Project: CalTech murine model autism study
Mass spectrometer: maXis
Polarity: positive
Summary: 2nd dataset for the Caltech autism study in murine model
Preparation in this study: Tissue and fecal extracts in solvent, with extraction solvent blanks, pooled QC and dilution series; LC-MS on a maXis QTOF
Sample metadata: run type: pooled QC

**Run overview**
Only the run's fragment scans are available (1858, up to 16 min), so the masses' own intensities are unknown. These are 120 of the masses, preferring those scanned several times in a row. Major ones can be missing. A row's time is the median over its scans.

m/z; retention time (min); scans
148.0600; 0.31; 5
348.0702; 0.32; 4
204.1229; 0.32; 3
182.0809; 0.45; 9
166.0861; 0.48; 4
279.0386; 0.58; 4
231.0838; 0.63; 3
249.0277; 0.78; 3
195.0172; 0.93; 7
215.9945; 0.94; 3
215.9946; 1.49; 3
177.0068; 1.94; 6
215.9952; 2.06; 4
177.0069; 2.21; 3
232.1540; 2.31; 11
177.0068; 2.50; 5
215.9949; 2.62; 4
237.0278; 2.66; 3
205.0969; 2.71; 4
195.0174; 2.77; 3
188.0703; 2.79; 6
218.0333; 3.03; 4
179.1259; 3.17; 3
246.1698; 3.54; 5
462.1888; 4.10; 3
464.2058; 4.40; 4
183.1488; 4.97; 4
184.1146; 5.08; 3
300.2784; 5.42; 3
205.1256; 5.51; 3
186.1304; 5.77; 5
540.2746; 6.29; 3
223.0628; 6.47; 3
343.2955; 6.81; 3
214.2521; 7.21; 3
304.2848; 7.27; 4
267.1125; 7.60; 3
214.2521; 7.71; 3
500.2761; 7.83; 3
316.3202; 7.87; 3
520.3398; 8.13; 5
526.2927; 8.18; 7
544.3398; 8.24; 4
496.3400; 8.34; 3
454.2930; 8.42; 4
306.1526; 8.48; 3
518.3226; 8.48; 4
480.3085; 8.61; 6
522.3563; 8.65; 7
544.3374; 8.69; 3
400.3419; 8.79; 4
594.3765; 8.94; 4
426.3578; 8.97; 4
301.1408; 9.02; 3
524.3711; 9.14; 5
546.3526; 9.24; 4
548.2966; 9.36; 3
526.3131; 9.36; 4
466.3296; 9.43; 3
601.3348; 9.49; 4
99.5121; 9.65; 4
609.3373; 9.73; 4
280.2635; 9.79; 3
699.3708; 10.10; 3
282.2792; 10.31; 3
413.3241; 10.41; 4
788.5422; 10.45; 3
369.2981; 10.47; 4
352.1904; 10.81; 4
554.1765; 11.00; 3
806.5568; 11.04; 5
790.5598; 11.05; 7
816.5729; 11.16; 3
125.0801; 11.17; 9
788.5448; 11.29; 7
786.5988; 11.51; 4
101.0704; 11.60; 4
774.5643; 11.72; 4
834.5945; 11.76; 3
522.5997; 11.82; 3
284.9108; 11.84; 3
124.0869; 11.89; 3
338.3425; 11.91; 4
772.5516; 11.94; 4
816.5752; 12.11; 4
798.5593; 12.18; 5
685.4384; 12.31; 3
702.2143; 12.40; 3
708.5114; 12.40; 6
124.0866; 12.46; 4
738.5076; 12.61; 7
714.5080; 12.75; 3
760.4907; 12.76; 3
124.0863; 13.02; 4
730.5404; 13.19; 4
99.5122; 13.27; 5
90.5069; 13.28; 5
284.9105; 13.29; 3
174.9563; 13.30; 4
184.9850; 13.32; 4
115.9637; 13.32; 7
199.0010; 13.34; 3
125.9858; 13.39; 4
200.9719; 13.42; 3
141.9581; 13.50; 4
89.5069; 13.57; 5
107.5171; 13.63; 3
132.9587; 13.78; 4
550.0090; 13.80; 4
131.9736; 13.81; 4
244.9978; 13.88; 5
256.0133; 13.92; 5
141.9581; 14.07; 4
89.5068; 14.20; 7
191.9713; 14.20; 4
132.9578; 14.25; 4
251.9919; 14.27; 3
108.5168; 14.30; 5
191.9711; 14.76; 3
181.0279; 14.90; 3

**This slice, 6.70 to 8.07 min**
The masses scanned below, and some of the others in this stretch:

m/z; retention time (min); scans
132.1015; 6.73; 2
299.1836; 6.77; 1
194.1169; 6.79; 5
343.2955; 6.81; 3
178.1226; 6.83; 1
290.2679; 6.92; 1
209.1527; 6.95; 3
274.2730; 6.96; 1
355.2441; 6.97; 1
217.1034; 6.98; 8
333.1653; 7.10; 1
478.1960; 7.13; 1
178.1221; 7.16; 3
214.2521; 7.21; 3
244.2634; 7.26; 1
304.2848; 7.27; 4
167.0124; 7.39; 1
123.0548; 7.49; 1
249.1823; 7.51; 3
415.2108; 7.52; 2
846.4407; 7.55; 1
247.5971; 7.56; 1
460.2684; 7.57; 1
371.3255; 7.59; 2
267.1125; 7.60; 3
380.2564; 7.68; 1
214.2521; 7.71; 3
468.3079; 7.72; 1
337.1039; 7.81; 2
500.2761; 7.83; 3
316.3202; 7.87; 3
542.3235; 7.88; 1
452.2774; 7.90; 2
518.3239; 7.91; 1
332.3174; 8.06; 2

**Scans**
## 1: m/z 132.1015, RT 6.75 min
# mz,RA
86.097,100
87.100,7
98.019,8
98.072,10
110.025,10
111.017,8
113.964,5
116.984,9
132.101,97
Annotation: [M+H]+ of C6H13NO2; a weak lead is Leucine, CC(C)CC(N)C(=O)O or something close to it. This scan alone may not settle the call. (p = 0.56).
Assigned peaks: 86.097 C5H12N+ loss of CH2O2; 132.101 precursor

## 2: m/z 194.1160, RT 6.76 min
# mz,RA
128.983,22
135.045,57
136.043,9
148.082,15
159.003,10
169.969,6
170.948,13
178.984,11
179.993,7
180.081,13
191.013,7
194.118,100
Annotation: Tentative composition C11H16NO2+. This scan alone may not settle the call.

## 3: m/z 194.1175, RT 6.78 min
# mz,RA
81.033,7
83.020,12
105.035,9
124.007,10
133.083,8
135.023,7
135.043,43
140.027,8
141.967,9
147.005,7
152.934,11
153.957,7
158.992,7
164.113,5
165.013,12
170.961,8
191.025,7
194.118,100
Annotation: Tentative composition C11H16NO2+.

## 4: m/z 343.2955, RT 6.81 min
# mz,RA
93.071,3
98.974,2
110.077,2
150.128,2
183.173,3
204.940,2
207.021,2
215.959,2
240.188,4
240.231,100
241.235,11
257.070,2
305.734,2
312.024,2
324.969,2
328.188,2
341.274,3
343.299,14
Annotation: The ion is C19H39N2O3+. (p = 0.98). Likely class: Carboxylic acids and derivatives. This scan alone may not settle the call.
Assigned peaks: 240.231 C15H30NO+ loss of C4H9NO2

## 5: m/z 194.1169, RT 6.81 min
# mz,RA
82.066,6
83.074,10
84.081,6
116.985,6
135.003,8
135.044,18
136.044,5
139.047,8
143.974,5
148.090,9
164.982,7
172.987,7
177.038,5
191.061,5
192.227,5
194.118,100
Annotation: Ion C11H16NO2+, likely [M+H]+ of C11H15NO2; structure open.

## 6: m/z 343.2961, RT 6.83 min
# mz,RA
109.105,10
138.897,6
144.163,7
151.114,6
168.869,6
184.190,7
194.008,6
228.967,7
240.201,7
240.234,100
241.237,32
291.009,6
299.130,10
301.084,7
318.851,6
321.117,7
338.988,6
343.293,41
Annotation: The ion is C19H39N2O3+. This scan alone may not settle the call.

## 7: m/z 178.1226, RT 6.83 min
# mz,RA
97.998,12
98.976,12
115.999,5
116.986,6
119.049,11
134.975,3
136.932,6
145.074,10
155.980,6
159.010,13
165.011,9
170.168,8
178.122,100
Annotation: Tentative composition C11H16NO+. This scan alone may not settle the call.

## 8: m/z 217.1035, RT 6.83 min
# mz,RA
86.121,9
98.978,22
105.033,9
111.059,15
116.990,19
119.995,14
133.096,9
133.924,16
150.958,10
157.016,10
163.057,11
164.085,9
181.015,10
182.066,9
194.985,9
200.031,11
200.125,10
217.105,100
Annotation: Losses from the precursor: H2O + NH3 to 182.066.

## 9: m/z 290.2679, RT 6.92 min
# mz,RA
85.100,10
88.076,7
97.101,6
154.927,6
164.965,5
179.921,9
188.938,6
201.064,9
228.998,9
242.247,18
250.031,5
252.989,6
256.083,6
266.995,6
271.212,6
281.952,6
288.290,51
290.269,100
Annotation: Tentative composition C16H36NO3+. This scan alone may not settle the call.

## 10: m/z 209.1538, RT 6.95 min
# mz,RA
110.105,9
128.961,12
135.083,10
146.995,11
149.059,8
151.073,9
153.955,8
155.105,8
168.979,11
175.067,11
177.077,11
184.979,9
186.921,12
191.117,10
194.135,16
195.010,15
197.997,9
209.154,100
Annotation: Tentative composition C13H21O2+. The call may need more than this one scan.

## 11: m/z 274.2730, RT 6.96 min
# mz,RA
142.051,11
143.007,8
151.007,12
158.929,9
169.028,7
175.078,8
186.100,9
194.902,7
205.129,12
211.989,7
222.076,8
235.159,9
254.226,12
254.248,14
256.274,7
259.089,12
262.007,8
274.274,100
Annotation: Tentative composition C16H36NO2+. This scan alone may not settle the call.

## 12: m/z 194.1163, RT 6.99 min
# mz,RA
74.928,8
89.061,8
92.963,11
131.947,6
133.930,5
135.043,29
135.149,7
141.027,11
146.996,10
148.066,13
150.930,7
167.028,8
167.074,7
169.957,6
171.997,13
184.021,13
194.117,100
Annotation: Tentative composition C11H16NO2+. This scan alone may not settle the call.

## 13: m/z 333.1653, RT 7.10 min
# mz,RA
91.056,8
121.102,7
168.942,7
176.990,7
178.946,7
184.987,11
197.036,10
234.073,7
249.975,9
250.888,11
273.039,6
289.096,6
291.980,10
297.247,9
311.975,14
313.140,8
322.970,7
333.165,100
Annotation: Tentative composition C17H26NaO5+. This ion alone may not settle the call.

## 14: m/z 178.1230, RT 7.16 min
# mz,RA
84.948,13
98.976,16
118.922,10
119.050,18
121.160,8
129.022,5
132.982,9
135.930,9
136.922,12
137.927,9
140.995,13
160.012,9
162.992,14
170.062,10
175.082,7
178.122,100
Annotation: Tentative composition C11H16NO+. This scan alone may not settle the call.

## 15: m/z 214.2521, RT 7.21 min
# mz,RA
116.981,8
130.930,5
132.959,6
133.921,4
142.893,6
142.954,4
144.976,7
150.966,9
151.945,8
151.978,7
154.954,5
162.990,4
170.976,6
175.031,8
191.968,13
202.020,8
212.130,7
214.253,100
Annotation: Tentative composition C14H32N+. This scan alone may not settle the call.

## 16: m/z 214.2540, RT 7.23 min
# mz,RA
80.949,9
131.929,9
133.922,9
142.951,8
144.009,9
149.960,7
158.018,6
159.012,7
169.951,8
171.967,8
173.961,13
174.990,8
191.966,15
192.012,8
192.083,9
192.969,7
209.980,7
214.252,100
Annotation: Tentative composition C14H32N+. This scan alone may not settle the call.

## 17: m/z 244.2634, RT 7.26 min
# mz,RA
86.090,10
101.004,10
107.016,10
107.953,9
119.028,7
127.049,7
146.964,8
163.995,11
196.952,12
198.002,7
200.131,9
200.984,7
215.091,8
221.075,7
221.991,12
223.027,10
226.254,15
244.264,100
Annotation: Tentative composition C15H34NO+.

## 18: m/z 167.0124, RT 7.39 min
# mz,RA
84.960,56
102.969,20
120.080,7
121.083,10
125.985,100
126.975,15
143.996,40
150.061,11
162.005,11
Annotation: Reads as inorganic or metal-containing ion. (p = 0.80)

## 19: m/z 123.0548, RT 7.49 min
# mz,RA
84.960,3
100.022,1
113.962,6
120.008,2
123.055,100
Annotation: Tentative composition C6H7N2O+.

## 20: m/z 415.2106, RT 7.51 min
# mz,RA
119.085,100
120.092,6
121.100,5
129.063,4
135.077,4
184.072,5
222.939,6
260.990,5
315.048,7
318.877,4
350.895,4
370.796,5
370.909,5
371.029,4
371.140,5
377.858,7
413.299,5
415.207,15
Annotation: Ion C24H31O6+, likely [M+H]+ of C24H30O6; structure open. (p = 0.80).
Assigned peaks: 119.085 C9H11+; 121.100 C9H13+; 415.207 precursor

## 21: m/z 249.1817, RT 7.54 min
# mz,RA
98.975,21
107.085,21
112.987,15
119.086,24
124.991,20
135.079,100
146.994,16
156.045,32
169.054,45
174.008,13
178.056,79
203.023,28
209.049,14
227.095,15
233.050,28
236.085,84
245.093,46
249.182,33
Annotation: No annotation.

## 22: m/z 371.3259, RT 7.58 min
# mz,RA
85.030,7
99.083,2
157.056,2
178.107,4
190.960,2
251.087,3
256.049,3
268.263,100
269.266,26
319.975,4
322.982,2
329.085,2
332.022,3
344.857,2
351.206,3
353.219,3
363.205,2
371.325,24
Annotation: Tentative composition C21H43N2O3+. This scan alone may not settle the call. (p = 0.81).
Assigned peaks: 268.263 C17H34NO+ loss of C4H9NO2; 371.325 precursor

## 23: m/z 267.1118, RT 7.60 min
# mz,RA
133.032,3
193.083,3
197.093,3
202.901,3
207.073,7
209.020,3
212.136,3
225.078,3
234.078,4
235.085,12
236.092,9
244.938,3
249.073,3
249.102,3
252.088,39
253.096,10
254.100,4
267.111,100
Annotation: Ion C16H15N2O2+, likely [M+H]+ of C16H14N2O2; structure open. (p = 0.86).
Assigned peaks: 235.085 C15H11N2O+ loss of CH4O; 249.102 C16H13N2O+ loss of H2O; 253.096 C15H13N2O2+ loss of CH2; 267.111 precursor

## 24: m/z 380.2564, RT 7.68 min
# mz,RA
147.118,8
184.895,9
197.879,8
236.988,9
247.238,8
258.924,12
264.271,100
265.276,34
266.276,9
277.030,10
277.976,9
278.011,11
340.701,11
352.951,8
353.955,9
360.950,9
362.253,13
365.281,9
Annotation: The ion is C18H39NO5P+. Much of the strong signal is not assigned to this ion.

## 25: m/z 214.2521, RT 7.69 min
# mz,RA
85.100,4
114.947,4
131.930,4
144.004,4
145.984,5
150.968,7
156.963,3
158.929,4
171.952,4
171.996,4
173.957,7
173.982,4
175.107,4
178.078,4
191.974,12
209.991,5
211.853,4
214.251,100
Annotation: Tentative composition C14H32N+. This scan alone may not settle the call.

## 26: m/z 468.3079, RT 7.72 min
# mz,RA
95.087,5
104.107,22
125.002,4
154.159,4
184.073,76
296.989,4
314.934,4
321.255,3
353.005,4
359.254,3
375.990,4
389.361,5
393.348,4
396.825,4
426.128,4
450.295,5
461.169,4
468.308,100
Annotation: Lipid: LPC 14:0 (C22H46NO7P, [M+H]+).
Assigned peaks: 104.107 C5H14NO+; 154.159 C10H20N+; 184.073 C5H15NO4P+; 321.255 C17H38O3P+ loss of C5H9NO4; 450.295 C22H45NO6P+ loss of H2O; 468.308 precursor

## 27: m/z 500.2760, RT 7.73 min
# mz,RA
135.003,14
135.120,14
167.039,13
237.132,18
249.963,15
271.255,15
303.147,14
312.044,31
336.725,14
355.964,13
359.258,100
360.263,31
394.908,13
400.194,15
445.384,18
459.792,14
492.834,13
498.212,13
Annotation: Tentative composition C25H43NO7P+. Much of the strong signal is not assigned to this ion.

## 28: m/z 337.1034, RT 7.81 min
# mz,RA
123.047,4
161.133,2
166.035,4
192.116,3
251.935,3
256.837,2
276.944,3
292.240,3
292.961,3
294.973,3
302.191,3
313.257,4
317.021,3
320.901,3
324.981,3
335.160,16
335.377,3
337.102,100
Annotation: Tentative composition C18H18NaO5+. This ion alone may not settle the call.

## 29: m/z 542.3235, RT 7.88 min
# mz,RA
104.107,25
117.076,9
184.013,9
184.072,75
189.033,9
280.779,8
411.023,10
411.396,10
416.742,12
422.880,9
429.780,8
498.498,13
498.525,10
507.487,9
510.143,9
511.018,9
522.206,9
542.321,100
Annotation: Lipid: LPC 20:5 (C28H48NO7P, [M+H]+).
Assigned peaks: 104.107 C5H14NO+; 184.072 C5H15NO4P+; 542.321 precursor

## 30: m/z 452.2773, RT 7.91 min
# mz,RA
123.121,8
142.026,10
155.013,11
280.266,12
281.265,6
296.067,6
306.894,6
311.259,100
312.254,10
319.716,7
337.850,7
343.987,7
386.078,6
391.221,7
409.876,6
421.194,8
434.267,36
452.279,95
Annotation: The ion is C21H43NO7P+. (p = 0.96). Likely class: Glycerophospholipids.
Assigned peaks: 142.026 C2H9NO4P+; 311.259 C19H35O3+ loss of C2H8NO4P; 312.254 C18H34NO3+ loss of C3H9O4P; 391.221 C19H36O6P+ loss of C2H7NO; 434.267 C21H41NO6P+ loss of H2O; 452.279 precursor

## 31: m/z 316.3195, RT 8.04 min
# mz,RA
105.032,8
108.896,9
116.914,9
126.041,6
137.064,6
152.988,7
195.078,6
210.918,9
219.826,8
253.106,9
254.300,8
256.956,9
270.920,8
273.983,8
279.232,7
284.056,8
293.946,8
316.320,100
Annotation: Tentative composition C19H42NO2+. This scan alone may not settle the call.

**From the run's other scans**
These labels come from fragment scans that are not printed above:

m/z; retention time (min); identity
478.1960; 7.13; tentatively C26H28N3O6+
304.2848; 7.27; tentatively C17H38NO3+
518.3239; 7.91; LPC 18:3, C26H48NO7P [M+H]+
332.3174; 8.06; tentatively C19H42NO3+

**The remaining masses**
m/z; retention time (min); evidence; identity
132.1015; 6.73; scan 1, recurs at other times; tentatively Leucine or an isomer, C6H13NO2 [M+H]+ (perhaps background, or a peak's tail)
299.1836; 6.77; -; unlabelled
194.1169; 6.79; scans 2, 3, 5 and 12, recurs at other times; probably C11H15NO2 [M+H]+ (perhaps background, or a peak's tail)
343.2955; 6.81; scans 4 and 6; probably C19H39N2O3+
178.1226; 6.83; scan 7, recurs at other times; tentatively C11H16NO+ (perhaps background, or a peak's tail)
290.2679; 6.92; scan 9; tentatively C16H36NO3+
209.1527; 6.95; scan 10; tentatively C13H21O2+
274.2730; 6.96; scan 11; tentatively C16H36NO2+
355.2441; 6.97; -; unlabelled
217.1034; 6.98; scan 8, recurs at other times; unlabelled (perhaps background, or a peak's tail)
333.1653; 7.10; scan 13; tentatively C17H26NaO5+
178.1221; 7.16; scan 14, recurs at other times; tentatively C11H16NO+ (perhaps background, or a peak's tail)
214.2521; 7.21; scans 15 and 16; tentatively C14H32N+
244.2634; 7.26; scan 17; tentatively C15H34NO+
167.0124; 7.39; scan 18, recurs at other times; probably an inorganic or metal-containing ion (perhaps background, or a peak's tail)
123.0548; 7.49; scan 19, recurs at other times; tentatively C6H7N2O+ (perhaps background, or a peak's tail)
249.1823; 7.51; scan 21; unlabelled
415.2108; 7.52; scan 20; probably C24H30O6 [M+H]+
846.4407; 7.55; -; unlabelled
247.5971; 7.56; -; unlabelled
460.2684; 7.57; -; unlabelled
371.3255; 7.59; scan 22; tentatively C21H43N2O3+
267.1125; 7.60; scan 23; probably C16H14N2O2 [M+H]+
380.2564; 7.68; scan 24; probably C18H39NO5P+ (the spectrum may be mixed)
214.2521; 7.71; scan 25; tentatively C14H32N+
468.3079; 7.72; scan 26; LPC 14:0, C22H46NO7P [M+H]+
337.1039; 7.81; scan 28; tentatively C18H18NaO5+
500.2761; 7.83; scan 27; tentatively C25H43NO7P+ (the spectrum may be mixed)
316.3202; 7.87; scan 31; tentatively C19H42NO2+
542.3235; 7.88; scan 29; LPC 20:5, C28H48NO7P [M+H]+
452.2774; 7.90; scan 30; C21H43NO7P+